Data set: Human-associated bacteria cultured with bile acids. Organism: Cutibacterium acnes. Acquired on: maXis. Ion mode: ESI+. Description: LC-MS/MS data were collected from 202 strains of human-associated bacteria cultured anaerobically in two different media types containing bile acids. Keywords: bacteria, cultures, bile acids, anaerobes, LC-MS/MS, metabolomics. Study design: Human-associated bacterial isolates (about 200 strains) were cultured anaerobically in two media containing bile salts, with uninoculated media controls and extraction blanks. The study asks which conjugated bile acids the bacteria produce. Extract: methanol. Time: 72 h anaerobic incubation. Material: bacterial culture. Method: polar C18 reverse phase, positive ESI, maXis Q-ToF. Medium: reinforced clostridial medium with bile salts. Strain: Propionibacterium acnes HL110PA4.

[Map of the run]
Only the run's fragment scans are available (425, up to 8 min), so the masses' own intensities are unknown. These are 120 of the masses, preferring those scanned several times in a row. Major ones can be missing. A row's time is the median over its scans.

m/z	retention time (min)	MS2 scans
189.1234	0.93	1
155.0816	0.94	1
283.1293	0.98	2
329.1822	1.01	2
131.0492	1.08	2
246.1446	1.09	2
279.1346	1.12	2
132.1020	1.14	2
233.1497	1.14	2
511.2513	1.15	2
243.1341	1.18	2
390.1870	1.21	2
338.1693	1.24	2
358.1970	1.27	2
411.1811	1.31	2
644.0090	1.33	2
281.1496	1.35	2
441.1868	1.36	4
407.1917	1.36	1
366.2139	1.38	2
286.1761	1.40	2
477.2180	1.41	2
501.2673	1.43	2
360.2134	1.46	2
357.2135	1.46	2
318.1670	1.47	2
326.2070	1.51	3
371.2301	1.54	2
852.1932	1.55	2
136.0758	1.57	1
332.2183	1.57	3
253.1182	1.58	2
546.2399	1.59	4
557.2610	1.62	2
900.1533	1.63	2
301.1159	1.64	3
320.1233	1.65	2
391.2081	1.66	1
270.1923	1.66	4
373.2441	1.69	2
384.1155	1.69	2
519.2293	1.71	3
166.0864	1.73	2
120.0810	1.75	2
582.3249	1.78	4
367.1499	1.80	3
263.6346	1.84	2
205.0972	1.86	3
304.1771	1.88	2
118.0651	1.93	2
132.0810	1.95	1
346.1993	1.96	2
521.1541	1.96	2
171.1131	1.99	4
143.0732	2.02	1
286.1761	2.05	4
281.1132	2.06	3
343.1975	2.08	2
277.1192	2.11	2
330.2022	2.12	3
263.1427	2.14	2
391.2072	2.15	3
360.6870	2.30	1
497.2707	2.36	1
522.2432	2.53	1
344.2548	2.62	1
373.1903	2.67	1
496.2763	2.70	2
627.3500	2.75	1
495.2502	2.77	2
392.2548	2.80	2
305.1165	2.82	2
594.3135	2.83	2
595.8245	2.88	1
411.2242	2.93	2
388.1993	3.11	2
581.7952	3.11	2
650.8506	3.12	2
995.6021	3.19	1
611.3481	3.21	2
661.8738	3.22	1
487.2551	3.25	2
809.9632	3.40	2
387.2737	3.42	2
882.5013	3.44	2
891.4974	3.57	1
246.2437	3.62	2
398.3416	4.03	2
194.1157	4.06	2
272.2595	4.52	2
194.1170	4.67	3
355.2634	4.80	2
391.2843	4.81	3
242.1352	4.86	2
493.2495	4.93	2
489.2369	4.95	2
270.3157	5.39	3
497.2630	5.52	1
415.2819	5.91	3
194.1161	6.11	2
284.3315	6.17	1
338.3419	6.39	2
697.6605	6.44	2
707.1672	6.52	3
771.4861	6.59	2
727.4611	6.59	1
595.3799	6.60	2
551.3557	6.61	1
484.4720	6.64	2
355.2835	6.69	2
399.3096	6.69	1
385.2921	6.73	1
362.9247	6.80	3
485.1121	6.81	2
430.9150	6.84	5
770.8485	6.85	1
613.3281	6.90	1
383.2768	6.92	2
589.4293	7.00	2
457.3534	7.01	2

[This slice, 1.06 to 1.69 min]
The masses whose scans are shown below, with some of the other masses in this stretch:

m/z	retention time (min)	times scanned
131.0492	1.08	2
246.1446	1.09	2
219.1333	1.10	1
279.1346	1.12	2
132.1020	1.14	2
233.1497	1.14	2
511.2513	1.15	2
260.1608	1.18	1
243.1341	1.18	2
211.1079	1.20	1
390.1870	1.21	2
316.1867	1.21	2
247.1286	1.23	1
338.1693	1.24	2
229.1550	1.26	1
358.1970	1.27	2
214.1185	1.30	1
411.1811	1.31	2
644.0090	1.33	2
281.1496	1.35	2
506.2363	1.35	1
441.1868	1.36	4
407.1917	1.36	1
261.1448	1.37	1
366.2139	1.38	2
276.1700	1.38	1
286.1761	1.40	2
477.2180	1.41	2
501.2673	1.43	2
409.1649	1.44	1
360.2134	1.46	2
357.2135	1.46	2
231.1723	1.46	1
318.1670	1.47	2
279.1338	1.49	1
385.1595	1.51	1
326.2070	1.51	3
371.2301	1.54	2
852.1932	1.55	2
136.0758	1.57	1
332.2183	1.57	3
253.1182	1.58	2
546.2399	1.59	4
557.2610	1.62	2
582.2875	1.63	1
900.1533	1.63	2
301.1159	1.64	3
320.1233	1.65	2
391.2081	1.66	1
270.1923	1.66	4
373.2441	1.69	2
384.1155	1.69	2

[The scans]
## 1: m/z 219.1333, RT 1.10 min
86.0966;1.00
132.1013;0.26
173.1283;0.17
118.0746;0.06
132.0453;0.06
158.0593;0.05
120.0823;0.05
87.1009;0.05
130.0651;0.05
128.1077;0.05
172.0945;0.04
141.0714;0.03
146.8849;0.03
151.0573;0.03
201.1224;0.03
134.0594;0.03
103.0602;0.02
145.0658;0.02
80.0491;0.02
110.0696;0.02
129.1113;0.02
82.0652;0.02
Ion C9H19N2O4+, likely [M+H]+ of C9H18N2O4; structure open.
Peak formulas, by exact mass: m/z 173.1283 C8H17N2O2+ (loss of CH2O2); m/z 132.1013 C6H14NO2+ (loss of C3H5NO2); m/z 130.0651 C9H8N+; m/z 128.1077 C7H14NO+ (loss of C2H5NO3); m/z 86.0966 C5H12N+ (loss of C4H7NO4)

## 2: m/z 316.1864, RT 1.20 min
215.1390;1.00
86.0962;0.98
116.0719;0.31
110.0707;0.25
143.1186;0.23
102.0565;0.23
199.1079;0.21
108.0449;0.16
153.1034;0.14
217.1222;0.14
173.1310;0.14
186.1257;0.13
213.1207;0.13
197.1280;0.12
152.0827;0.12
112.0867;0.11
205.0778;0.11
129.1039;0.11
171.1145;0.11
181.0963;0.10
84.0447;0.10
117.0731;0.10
Composition C14H26N3O5+; not identified further.
Chance of each structure for C14H25N3O5 [M+H]+: 0.07 Leu-Ser-Pro, CC(C)CC(N)C(=O)NC(CO)C(=O)N1CCCC1C(=O)O; 0.06 Ser-Leu-Pro, CC(C)CC(NC(=O)C(N)CO)C(=O)N1CCCC1C(=O)O; 0.04 Ser-Ile-Pro, CCC(C)C(NC(=O)C(N)CO)C(=O)N1CCCC1C(=O)O; 0.83 something else
Peak formulas, by exact mass: m/z 217.1222 C12H15N3O+•; m/z 215.1390 C10H19N2O3+ (loss of C4H7NO2); m/z 199.1079 C9H15N2O3+ (loss of C5H11NO2); m/z 197.1280 C10H17N2O2+ (loss of C4H9NO3); m/z 181.0963 C9H13N2O2+ (loss of C5H13NO3); m/z 152.0827 C7H10N3O+ (loss of C7H16O4); m/z 143.1186 C7H15N2O+ (loss of C7H11NO4); m/z 112.0867 C5H10N3+; m/z 110.0707 C5H8N3+; m/z 108.0449 C6H6NO+; m/z 86.0962 C5H12N+; m/z 84.0447 C4H6NO+

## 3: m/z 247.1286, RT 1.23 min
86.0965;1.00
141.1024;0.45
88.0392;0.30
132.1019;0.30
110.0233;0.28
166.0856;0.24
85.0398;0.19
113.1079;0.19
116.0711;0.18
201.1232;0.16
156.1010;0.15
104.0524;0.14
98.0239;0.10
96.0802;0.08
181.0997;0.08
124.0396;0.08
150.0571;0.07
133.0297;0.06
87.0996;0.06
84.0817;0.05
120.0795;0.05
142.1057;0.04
[M+H]+ of C10H18N2O5. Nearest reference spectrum aspartylleucine, C(=O)(O)C(CC(C)C)NC(=O)C(N)CC(=O)O; the fit is partial, so an isomer is as likely. Class: Organic acids and derivatives / Carboxylic acids and derivatives.
Peak formulas, by exact mass: m/z 201.1232 C9H17N2O3+ (loss of CH2O2); m/z 166.0856 C9H12NO2+; m/z 156.1010 C8H14NO2+ (loss of C2H5NO3); m/z 141.1024 C7H13N2O+ (loss of C3H6O4); m/z 132.1019 C6H14NO2+ (loss of C4H5NO3); m/z 124.0396 C6H6NO2+; m/z 116.0711 C5H10NO2+ (loss of C5H9NO3); m/z 113.1079 C6H13N2+ (loss of C4H6O5); m/z 110.0233 C5H4NO2+; m/z 98.0239 C4H4NO2+ (loss of C6H15NO3); m/z 88.0392 C3H6NO2+ (loss of C7H13NO3); m/z 86.0965 C5H12N+ (loss of C5H7NO5); m/z 85.0398 C3H5N2O+ (loss of C7H14O4); m/z 84.0817 C5H10N+ (loss of C5H9NO5)

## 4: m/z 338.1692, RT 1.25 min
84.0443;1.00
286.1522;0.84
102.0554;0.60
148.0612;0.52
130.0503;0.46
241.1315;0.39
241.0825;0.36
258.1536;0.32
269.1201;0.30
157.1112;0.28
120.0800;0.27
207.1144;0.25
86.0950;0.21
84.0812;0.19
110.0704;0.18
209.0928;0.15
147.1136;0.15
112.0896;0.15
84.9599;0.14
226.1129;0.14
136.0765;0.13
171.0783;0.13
Composition C14H25N3NaO5+; not identified further. Another ion of the same compound would help confirm this.
Peak formulas, by exact mass: m/z 171.0783 C10H12NaO+ (loss of C4H13N3O4); m/z 148.0612 C5H10NO4+ (loss of C9H15N2NaO); m/z 136.0765 C8H10NO+; m/z 130.0503 C5H8NO3+; m/z 120.0800 C8H10N+; m/z 102.0554 C4H8NO2+; m/z 84.0812 C5H10N+; m/z 84.0443 C4H6NO+

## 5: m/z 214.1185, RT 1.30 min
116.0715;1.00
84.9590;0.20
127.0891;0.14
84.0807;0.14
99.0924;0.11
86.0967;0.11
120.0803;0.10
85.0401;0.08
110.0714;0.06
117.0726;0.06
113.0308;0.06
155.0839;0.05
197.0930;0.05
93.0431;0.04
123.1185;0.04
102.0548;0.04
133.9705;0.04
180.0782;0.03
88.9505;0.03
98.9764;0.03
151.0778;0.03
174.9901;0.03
Ion C9H16N3O3+, likely [M+H]+ of C9H15N3O3; structure open. Likely class: Carboxylic acids and derivatives.
Peak formulas, by exact mass: m/z 197.0930 C9H13N2O3+ (loss of NH3); m/z 120.0803 C8H10N+ (loss of CH6N2O3); m/z 116.0715 C5H10NO2+ (loss of C4H6N2O); m/z 110.0714 C5H8N3+ (loss of C4H8O3); m/z 99.0924 C5H11N2+ (loss of C4H5NO3); m/z 86.0967 C5H12N+ (loss of C4H4N2O3); m/z 85.0401 C3H5N2O+ (loss of C6H11NO2); m/z 84.0807 C5H10N+ (loss of C4H6N2O3)

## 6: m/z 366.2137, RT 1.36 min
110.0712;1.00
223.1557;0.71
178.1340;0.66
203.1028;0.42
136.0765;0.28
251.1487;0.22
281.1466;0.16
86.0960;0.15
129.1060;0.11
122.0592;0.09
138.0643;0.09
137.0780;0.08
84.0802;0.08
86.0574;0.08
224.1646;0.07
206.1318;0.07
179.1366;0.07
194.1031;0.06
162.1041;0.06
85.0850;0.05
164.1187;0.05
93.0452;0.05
[M+H]+ of C17H27N5O4; a weak lead is CCC(C)C(NC(=O)C(N)Cc1cnc[nH]1)C(=O)N1CCCC1C(=O)O or something close to it.
Chance of each structure for C17H27N5O4 [M+H]+: 0.10 CCC(C)C(NC(=O)C(N)Cc1cnc[nH]1)C(=O)N1CCCC1C(=O)O; 0.07 CC(C)CC(NC(=O)C(N)Cc1cnc[nH]1)C(=O)N1CCCC1C(=O)O; 0.83 something else
Peak formulas, by exact mass: m/z 281.1466 C12H19N5O3+•; m/z 224.1646 C13H22NO2+ (loss of C4H6N4O2); m/z 223.1557 C11H19N4O+ (loss of C6H9NO3); m/z 203.1028 C8H15N2O4+ (loss of C9H13N3); m/z 194.1031 C8H12N5O+ (loss of C9H16O3); m/z 178.1340 C10H16N3+ (loss of C7H12N2O4); m/z 164.1187 C9H14N3+; m/z 136.0765 C8H10NO+; m/z 122.0592 C7H8NO+; m/z 110.0712 C5H8N3+; m/z 93.0452 C5H5N2+; m/z 86.0960 C5H12N+; m/z 84.0802 C5H10N+

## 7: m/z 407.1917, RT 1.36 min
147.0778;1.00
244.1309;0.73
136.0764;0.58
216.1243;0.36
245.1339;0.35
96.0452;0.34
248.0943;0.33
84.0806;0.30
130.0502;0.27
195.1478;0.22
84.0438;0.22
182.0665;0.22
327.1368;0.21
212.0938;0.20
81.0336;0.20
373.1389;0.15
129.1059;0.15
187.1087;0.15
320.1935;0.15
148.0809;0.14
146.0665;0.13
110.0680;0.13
Ion C19H27N4O6+, likely [M+H]+ of C19H26N4O6; structure open. This scan alone may not settle the call.
Chance of each structure for C19H26N4O6 [M+H]+: 0.20 Tyr-Pro-Gln, NC(=O)CCC(NC(=O)C1CCCN1C(=O)C(N)Cc1ccc(O)cc1)C(=O)O; 0.03 CC(NC(=O)C1CCCN1C(=O)C(N)Cc1ccc(O)cc1)C(=O)NCC(=O)O (in silico); 0.77 something else
Peak formulas, by exact mass: m/z 248.0943 C16H12N2O+•; m/z 216.1243 C10H18NO4+ (loss of C9H9N3O2); m/z 212.0938 C13H12N2O+•; m/z 187.1087 C8H15N2O3+; m/z 182.0665 C5H12NO6+; m/z 136.0764 C8H10NO+; m/z 130.0502 C5H8NO3+; m/z 96.0452 C5H6NO+; m/z 84.0806 C5H10N+; m/z 84.0438 C4H6NO+; m/z 81.0336 C5H5O+

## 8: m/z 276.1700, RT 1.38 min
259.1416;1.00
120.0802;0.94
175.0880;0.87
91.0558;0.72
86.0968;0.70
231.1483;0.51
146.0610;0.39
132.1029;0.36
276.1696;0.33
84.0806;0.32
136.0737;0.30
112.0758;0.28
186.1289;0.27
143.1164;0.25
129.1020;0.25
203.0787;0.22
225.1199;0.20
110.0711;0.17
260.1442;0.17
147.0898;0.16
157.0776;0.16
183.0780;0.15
Composition C15H22N3O2+; not identified further.

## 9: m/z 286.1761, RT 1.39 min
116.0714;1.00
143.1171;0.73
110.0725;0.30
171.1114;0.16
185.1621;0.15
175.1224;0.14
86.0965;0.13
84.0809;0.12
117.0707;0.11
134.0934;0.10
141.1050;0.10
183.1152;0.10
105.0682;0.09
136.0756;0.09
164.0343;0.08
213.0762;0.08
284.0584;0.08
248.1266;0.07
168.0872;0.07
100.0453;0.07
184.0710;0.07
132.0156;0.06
Ion C13H24N3O4+, likely [M+H]+ of C13H23N3O4; structure open. Likely class: Carboxylic acids and derivatives.
Chance of each structure for C13H23N3O4 [M+H]+: 0.14 Gly-Leu-Pro, CC(C)CC(NC(=O)CN)C(=O)N1CCCC1C(=O)O; 0.13 Gly-Ile-Pro, CCC(C)C(NC(=O)CN)C(=O)N1CCCC1C(=O)O; 0.11 CC(C)CC(N)C(=O)NCC(=O)N1CCCC1C(=O)O; 0.09 Val-Ala-Pro, CC(NC(=O)C(N)C(C)C)C(=O)N1CCCC1C(=O)O; 0.08 Ala-Val-Pro, CC(N)C(=O)NC(C(=O)N1CCCC1C(=O)O)C(C)C; 0.45 something else
Peak formulas, by exact mass: m/z 184.0710 C7H10N3O3+ (loss of C6H14O); m/z 175.1224 C11H15N2+; m/z 143.1171 C7H15N2O+ (loss of C6H9NO3); m/z 136.0756 C8H10NO+ (loss of C5H14N2O3); m/z 117.0707 C9H9+; m/z 116.0714 C5H10NO2+ (loss of C8H14N2O2); m/z 86.0965 C5H12N+; m/z 84.0809 C5H10N+

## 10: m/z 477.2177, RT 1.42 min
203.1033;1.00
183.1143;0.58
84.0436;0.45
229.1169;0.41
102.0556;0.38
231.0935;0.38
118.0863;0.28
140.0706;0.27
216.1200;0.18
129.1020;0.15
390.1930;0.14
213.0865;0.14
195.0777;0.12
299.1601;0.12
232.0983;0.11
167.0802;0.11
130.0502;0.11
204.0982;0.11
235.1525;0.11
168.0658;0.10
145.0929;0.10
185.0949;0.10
Ion C19H33N4O10+, likely [M+H]+ of C19H32N4O10; structure open. This scan alone may not settle the call.
Peak formulas, by exact mass: m/z 299.1601 C14H23N2O5+ (loss of C5H10N2O5); m/z 231.0935 C4H15N4O7+; m/z 213.0865 C9H13N2O4+; m/z 204.0982 C7H14N3O4+; m/z 203.1033 C8H15N2O4+; m/z 168.0658 C8H10NO3+; m/z 140.0706 C7H10NO2+; m/z 130.0502 C5H8NO3+; m/z 129.1020 C6H13N2O+; m/z 118.0863 C5H12NO2+; m/z 102.0556 C4H8NO2+; m/z 84.0436 C4H6NO+

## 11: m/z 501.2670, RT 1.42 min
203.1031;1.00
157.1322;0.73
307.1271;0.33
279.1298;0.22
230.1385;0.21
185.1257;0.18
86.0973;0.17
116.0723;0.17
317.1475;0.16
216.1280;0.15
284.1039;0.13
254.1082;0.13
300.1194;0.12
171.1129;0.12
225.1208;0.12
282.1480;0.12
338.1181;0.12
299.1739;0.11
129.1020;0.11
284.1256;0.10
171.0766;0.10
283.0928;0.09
Ion formula probably C21H37N6O8+.
Chance of each structure for C21H36N6O8 [M+H]+: 0.09 CC(C)CC(NC(=O)C(C)N)C(=O)NC(CC(N)=O)C(=O)NC(CO)C(=O)N1CCCC1C(=O)O; 0.05 CC(C)CC(NC(=O)CNC(=O)C(N)CCC(N)=O)C(=O)NC(CO)C(=O)N1CCCC1C(=O)O (in silico); 0.86 something else
Peak formulas, by exact mass: m/z 338.1181 C9H18N6O8+•; m/z 300.1194 C12H18N3O6+; m/z 299.1739 C18H23N2O2+; m/z 283.0928 C12H15N2O6+; m/z 282.1480 C18H20NO2+; m/z 279.1298 C9H19N4O6+; m/z 254.1082 C6H16N5O6+; m/z 230.1385 C11H20NO4+; m/z 171.1129 C8H15N2O2+; m/z 171.0766 C7H11N2O3+; m/z 129.1020 C6H13N2O+; m/z 86.0973 C5H12N+

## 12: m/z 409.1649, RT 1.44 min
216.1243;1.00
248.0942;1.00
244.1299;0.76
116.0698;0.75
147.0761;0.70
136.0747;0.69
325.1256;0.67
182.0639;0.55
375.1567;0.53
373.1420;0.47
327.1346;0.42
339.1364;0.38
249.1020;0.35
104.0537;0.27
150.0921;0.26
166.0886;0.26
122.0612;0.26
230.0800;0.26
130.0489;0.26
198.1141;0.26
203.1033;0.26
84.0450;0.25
Fragments with one fitting formula: 150.0921 C9H12NO+, 147.0761 C5H11N2O3+, 116.0698 C5H10NO2+, 84.0450 C4H6NO+. Often a marker: 84.0450 (glutamate or glutamine fragment); isomers are possible. No formula scored well. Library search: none.

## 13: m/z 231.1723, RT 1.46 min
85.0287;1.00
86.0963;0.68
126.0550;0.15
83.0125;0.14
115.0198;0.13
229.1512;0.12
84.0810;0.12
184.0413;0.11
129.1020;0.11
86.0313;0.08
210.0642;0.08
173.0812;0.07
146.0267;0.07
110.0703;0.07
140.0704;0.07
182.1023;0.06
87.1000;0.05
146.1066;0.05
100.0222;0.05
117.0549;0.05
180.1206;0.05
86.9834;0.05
Fragments with one fitting formula: 85.0287 C4H5O2+, 84.0810 C5H10N+. No formula scored well. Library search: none.

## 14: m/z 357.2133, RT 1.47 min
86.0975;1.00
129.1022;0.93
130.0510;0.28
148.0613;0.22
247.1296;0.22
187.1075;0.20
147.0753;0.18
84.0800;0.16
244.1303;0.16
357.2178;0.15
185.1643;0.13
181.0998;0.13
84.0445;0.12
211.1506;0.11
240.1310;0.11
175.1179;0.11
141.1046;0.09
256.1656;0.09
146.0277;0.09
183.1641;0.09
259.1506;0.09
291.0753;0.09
Composition C16H29N4O5+; not identified further. This scan alone may not settle the call.
Peak formulas, by exact mass: m/z 256.1656 C12H22N3O3+ (loss of C4H7NO2); m/z 247.1296 C10H19N2O5+ (loss of C6H10N2); m/z 187.1075 C8H15N2O3+ (loss of C8H14N2O2); m/z 185.1643 C10H21N2O+ (loss of C6H8N2O4); m/z 148.0613 C5H10NO4+; m/z 129.1022 C6H13N2O+; m/z 84.0800 C5H10N+; m/z 84.0445 C4H6NO+

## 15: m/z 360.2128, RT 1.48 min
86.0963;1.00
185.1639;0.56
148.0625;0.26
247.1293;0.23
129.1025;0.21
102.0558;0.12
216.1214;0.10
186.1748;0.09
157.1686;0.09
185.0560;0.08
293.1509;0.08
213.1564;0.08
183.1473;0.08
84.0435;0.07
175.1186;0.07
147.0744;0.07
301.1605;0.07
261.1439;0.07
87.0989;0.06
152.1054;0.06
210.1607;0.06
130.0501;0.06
Ion C16H30N3O6+, likely [M+H]+ of C16H29N3O6; structure open.
Chance of each structure for C16H29N3O6 [M+H]+: 0.15 Leu-Val-Glu, CC(C)CC(N)C(=O)NC(C(=O)NC(CCC(=O)O)C(=O)O)C(C)C; 0.14 Ile-Val-Glu, CCC(C)C(N)C(=O)NC(C(=O)NC(CCC(=O)O)C(=O)O)C(C)C; 0.09 Val-Ile-Glu, CCC(C)C(NC(=O)C(N)C(C)C)C(=O)NC(CCC(=O)O)C(=O)O; 0.62 something else
Peak formulas, by exact mass: m/z 293.1509 C15H21N2O4+; m/z 261.1439 C11H21N2O5+ (loss of C5H9NO); m/z 247.1293 C10H19N2O5+ (loss of C6H11NO); m/z 210.1607 C11H20N3O+ (loss of C5H10O5); m/z 185.1639 C10H21N2O+ (loss of C6H9NO5); m/z 185.0560 C7H9N2O4+ (loss of C9H21NO2); m/z 148.0625 C8H8N2O+•; m/z 130.0501 C5H8NO3+; m/z 129.1025 C6H13N2O+; m/z 102.0558 C4H8NO2+; m/z 86.0963 C5H12N+; m/z 84.0435 C4H6NO+

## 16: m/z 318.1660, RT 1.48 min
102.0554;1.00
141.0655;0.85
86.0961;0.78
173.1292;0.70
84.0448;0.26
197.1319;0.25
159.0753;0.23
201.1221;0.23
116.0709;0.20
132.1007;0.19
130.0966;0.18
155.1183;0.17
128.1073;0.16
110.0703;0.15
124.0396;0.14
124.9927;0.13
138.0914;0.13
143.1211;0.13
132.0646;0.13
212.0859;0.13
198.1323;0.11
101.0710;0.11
Ion C13H24N3O6+, likely [M+H]+ of C13H23N3O6; structure open.
Chance of each structure for C13H23N3O6 [M+H]+: 0.15 Gly-Glu-Leu, CC(C)CC(NC(=O)C(CCC(=O)O)NC(=O)CN)C(=O)O; 0.07 Glu-Gly-Ile, CCC(C)C(NC(=O)CNC(=O)C(N)CCC(=O)O)C(=O)O; 0.06 Leu-Glu-Gly, CC(C)CC(N)C(=O)NC(CCC(=O)O)C(=O)NCC(=O)O; 0.06 Gly-Glu-Ile, CCC(C)C(NC(=O)C(CCC(=O)O)NC(=O)CN)C(=O)O; 0.06 Glu-Gly-Leu, CC(C)CC(NC(=O)CNC(=O)C(N)CCC(=O)O)C(=O)O; 0.60 something else
Peak formulas, by exact mass: m/z 173.1292 C8H17N2O2+ (loss of C5H7NO4); m/z 155.1183 C8H15N2O+ (loss of C5H9NO5); m/z 141.0655 C6H9N2O2+ (loss of C7H15NO4); m/z 138.0914 C8H12NO+ (loss of C5H12N2O5); m/z 132.0646 C5H10NO3+ (loss of C8H14N2O3); m/z 130.0966 C5H12N3O+ (loss of C8H12O5); m/z 128.1073 C7H14NO+ (loss of C6H10N2O5); m/z 124.0396 C6H6NO2+ (loss of C7H18N2O4); m/z 116.0709 C5H10NO2+; m/z 110.0703 C5H8N3+; m/z 102.0554 C4H8NO2+; m/z 101.0710 C4H9N2O+; m/z 86.0961 C5H12N+; m/z 84.0448 C4H6NO+

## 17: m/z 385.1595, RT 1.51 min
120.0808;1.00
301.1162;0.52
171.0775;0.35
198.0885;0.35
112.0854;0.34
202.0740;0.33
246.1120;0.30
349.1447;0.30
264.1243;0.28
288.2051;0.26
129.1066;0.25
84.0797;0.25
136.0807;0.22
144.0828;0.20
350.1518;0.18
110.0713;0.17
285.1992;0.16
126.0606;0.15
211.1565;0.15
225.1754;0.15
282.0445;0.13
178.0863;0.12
Ion formula probably C17H25N2O8+. This scan alone may not settle the call.

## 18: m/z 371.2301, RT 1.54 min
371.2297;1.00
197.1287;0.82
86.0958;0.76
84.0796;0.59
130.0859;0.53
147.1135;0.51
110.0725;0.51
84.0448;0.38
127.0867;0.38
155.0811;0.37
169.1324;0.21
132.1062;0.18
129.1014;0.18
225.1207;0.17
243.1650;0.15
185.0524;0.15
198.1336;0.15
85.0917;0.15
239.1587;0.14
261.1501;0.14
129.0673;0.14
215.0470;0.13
Composition C17H31N4O5+; not identified further. This scan alone may not settle the call.
Peak formulas, by exact mass: m/z 371.2297 C17H31N4O5+ (precursor); m/z 225.1207 C6H17N4O5+ (loss of C11H14); m/z 197.1287 C10H17N2O2+ (loss of C7H14N2O3); m/z 155.0811 C7H11N2O2+; m/z 147.1135 C6H15N2O2+; m/z 130.0859 C6H12NO2+; m/z 129.1014 C6H13N2O+; m/z 127.0867 C6H11N2O+; m/z 86.0958 C5H12N+; m/z 84.0448 C4H6NO+

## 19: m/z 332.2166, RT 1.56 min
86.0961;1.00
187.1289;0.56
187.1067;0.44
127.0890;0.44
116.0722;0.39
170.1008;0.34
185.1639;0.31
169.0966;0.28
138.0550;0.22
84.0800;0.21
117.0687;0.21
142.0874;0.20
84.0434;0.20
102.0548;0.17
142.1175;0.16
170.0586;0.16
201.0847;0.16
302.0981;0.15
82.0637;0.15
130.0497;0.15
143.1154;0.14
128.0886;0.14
Ion formula probably C15H30N3O5+. This scan alone may not settle the call.

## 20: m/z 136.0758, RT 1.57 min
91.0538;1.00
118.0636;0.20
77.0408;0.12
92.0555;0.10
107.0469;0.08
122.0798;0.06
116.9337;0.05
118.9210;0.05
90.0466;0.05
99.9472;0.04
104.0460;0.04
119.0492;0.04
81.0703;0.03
Composition C8H10NO+; not identified further. This scan alone may not settle the call.
Peak formulas, by exact mass: m/z 91.0538 C7H7+ (loss of CH3NO)

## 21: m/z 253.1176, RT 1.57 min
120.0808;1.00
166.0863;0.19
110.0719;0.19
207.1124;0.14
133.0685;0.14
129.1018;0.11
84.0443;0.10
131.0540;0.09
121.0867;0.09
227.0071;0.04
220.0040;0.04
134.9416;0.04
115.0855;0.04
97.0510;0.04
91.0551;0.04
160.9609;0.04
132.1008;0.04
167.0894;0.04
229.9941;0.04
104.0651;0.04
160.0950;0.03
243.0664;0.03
[M+H]+ of C12H16N2O4; a weak lead is Ser-phe, NC(CO)C(=O)NC(Cc1ccccc1)C(=O)O or something close to it. Likely class: Carboxylic acids and derivatives.
Chance of each structure for C12H16N2O4 [M+H]+: 0.10 Ser-phe, NC(CO)C(=O)NC(Cc1ccccc1)C(=O)O; 0.90 something else
Peak formulas, by exact mass: m/z 207.1124 C11H15N2O2+ (loss of CH2O2); m/z 166.0863 C9H12NO2+ (loss of C3H5NO2); m/z 129.1018 C6H13N2O+ (loss of C6H4O3); m/z 120.0808 C8H10N+ (loss of C4H7NO4); m/z 84.0443 C4H6NO+ (loss of C8H11NO3)

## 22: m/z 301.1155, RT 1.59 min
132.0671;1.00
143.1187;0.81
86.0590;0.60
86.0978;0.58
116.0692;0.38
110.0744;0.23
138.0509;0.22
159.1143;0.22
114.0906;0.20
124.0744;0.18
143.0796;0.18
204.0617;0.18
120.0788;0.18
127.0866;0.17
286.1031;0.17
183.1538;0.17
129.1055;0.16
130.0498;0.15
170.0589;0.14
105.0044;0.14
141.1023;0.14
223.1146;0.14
Ion formula probably C14H18N2NaO4+. Another ion of the same compound would help confirm this.

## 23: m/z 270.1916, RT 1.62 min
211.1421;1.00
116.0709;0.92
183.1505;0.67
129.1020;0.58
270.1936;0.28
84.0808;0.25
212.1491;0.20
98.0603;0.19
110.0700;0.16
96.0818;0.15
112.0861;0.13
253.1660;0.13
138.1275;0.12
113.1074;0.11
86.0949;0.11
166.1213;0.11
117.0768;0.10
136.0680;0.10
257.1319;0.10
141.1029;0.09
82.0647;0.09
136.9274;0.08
Ion formula probably C12H24N5O2+. This scan alone may not settle the call.
Chance of each structure for C12H23N5O2 [M+H]+: 0.25 cyclo(L-Leu-Arg), CC(C)CC1NC(=O)C(CCCNC(=N)N)NC1=O; 0.03 CCC(C)C1NC(=O)C(CCCNC(=N)N)NC1=O (in silico); 0.72 something else
Peak formulas, by exact mass: m/z 270.1936 C12H24N5O2+ (precursor); m/z 253.1660 C12H21N4O2+ (loss of NH3); m/z 211.1421 C9H17N5O+•; m/z 166.1213 C8H14N4+•; m/z 141.1029 C7H13N2O+ (loss of C5H11N3O); m/z 138.1275 C9H16N+ (loss of C3H8N4O2); m/z 129.1020 C6H13N2O+ (loss of C6H11N3O); m/z 116.0709 C5H10NO2+ (loss of C7H14N4); m/z 113.1074 C6H13N2+ (loss of C6H11N3O2); m/z 112.0861 C5H10N3+ (loss of C7H14N2O2); m/z 98.0603 C5H8NO+ (loss of C7H16N4O); m/z 96.0818 C6H10N+ (loss of C6H14N4O2); m/z 84.0808 C5H10N+ (loss of C7H14N4O2); m/z 82.0647 C5H8N+ (loss of C7H16N4O2)

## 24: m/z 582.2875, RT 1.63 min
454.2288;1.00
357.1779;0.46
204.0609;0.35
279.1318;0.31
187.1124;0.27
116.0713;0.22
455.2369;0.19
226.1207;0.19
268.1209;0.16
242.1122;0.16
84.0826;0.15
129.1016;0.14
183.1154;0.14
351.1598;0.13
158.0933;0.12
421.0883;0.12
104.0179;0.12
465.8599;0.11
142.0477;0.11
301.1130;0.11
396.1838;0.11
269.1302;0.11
Ion formula probably C25H40N7O9+. This scan alone may not settle the call.
Peak formulas, by exact mass: m/z 455.2369 C22H35N2O8+ (loss of C3H5N5O); m/z 454.2288 C20H32N5O7+ (loss of C5H8N2O2); m/z 396.1838 C12H26N7O8+ (loss of C13H14O); m/z 357.1779 C15H25N4O6+; m/z 204.0609 C6H10N3O5+; m/z 187.1124 C13H15O+; m/z 158.0933 C6H12N3O2+; m/z 129.1016 C6H13N2O+; m/z 116.0713 C5H10NO2+

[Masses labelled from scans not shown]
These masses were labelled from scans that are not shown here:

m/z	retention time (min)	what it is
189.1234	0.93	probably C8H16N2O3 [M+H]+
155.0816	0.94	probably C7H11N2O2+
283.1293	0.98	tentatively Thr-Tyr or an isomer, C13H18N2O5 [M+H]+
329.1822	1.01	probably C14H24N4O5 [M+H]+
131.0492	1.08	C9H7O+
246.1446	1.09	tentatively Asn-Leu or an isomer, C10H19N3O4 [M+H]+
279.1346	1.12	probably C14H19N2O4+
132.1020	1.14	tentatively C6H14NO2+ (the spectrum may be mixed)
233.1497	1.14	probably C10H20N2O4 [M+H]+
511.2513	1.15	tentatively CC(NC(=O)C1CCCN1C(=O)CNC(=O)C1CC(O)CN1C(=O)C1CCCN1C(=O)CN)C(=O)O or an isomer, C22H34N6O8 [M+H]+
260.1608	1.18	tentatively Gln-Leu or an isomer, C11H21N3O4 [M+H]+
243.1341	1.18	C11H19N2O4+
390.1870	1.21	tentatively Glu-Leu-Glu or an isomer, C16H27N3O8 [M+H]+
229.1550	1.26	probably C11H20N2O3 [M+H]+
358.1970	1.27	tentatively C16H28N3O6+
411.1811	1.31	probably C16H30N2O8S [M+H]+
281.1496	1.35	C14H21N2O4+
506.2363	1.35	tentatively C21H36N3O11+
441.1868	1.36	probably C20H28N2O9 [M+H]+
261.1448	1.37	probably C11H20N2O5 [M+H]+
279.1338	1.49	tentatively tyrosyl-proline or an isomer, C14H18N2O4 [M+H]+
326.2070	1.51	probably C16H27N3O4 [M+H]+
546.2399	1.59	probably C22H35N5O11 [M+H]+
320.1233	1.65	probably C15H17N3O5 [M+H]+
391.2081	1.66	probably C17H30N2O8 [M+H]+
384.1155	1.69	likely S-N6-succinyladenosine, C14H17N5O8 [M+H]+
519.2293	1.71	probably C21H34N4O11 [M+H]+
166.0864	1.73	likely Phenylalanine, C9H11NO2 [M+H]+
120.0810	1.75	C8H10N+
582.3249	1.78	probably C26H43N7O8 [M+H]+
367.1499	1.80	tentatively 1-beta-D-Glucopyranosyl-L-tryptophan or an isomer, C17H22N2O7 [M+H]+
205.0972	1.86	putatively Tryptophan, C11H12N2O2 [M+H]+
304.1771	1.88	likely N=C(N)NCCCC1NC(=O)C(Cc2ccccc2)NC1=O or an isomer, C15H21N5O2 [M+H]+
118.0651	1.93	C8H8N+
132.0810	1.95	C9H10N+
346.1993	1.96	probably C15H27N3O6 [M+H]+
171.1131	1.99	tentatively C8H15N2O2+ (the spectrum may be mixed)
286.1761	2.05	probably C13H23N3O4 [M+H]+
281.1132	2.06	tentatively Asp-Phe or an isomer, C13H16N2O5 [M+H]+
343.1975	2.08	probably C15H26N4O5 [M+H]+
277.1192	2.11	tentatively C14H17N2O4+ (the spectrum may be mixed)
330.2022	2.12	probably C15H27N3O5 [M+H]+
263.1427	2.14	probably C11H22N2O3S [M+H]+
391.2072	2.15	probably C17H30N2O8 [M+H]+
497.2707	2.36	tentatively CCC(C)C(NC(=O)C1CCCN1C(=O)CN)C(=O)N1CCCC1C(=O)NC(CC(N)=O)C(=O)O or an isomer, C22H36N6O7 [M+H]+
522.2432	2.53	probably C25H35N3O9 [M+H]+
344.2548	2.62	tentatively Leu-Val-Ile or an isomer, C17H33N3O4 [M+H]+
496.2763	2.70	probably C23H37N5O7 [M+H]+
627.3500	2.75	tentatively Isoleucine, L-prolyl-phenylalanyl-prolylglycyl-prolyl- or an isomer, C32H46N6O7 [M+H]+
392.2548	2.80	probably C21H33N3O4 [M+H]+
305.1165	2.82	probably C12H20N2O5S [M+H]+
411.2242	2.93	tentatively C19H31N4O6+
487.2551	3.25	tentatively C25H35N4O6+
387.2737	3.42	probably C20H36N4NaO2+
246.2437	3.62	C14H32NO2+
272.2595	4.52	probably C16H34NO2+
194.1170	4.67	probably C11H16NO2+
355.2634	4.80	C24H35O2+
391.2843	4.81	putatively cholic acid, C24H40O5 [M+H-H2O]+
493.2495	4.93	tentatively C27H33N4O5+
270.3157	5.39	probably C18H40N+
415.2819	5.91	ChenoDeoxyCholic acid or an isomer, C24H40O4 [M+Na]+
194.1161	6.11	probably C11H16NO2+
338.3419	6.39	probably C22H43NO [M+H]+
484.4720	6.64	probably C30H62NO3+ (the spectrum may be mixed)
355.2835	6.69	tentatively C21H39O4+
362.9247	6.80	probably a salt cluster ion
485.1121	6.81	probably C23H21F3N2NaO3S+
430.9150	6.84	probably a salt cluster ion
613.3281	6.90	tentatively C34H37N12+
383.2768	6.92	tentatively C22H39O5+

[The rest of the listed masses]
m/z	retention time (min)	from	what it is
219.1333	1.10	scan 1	probably C9H18N2O4 [M+H]+
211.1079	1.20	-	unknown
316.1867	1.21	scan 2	C14H26N3O5+
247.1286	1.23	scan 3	tentatively aspartylleucine or an isomer, C10H18N2O5 [M+H]+
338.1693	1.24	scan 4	probably C14H25N3NaO5+
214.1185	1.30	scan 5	probably C9H15N3O3 [M+H]+
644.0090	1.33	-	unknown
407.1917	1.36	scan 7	probably C19H26N4O6 [M+H]+
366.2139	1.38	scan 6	tentatively CCC(C)C(NC(=O)C(N)Cc1cnc[nH]1)C(=O)N1CCCC1C(=O)O or an isomer, C17H27N5O4 [M+H]+
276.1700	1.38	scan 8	probably C15H22N3O2+
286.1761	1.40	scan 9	probably C13H23N3O4 [M+H]+
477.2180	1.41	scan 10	probably C19H32N4O10 [M+H]+
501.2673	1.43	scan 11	tentatively C21H37N6O8+
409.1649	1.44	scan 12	unknown
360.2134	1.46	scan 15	probably C16H29N3O6 [M+H]+
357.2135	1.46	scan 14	probably C16H29N4O5+
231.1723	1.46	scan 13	unknown
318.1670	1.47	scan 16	probably C13H23N3O6 [M+H]+
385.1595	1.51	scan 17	tentatively C17H25N2O8+
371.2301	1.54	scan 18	probably C17H31N4O5+
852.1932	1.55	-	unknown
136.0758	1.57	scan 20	probably C8H10NO+
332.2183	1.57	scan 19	tentatively C15H30N3O5+
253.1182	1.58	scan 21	tentatively Ser-phe or an isomer, C12H16N2O4 [M+H]+
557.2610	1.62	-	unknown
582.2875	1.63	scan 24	tentatively C25H40N7O9+
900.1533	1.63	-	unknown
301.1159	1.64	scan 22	tentatively C14H18N2NaO4+
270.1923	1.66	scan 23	tentatively C12H24N5O2+
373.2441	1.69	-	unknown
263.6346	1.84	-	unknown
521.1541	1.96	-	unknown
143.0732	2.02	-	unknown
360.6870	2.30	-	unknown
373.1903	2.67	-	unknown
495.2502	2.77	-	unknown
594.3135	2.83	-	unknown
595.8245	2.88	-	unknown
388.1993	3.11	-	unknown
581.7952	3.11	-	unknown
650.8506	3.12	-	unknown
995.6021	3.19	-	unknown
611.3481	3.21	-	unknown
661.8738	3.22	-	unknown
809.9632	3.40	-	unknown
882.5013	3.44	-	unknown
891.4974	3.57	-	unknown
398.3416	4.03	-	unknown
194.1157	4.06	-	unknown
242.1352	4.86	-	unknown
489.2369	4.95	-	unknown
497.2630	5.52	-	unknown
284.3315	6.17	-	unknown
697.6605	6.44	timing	probably [2M+Na]+ of the molecule that gives 338.3419 (C22H43NO)
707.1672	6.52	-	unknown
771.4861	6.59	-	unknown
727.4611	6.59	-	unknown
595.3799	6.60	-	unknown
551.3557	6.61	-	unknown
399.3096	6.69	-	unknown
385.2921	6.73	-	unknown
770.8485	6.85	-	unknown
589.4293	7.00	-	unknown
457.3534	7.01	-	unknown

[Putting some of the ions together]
- At 6.39 min, 2 masses probably come from one molecule, C22H43NO: 338.3419 [M+H]+ and 697.6605 [2M+Na]+.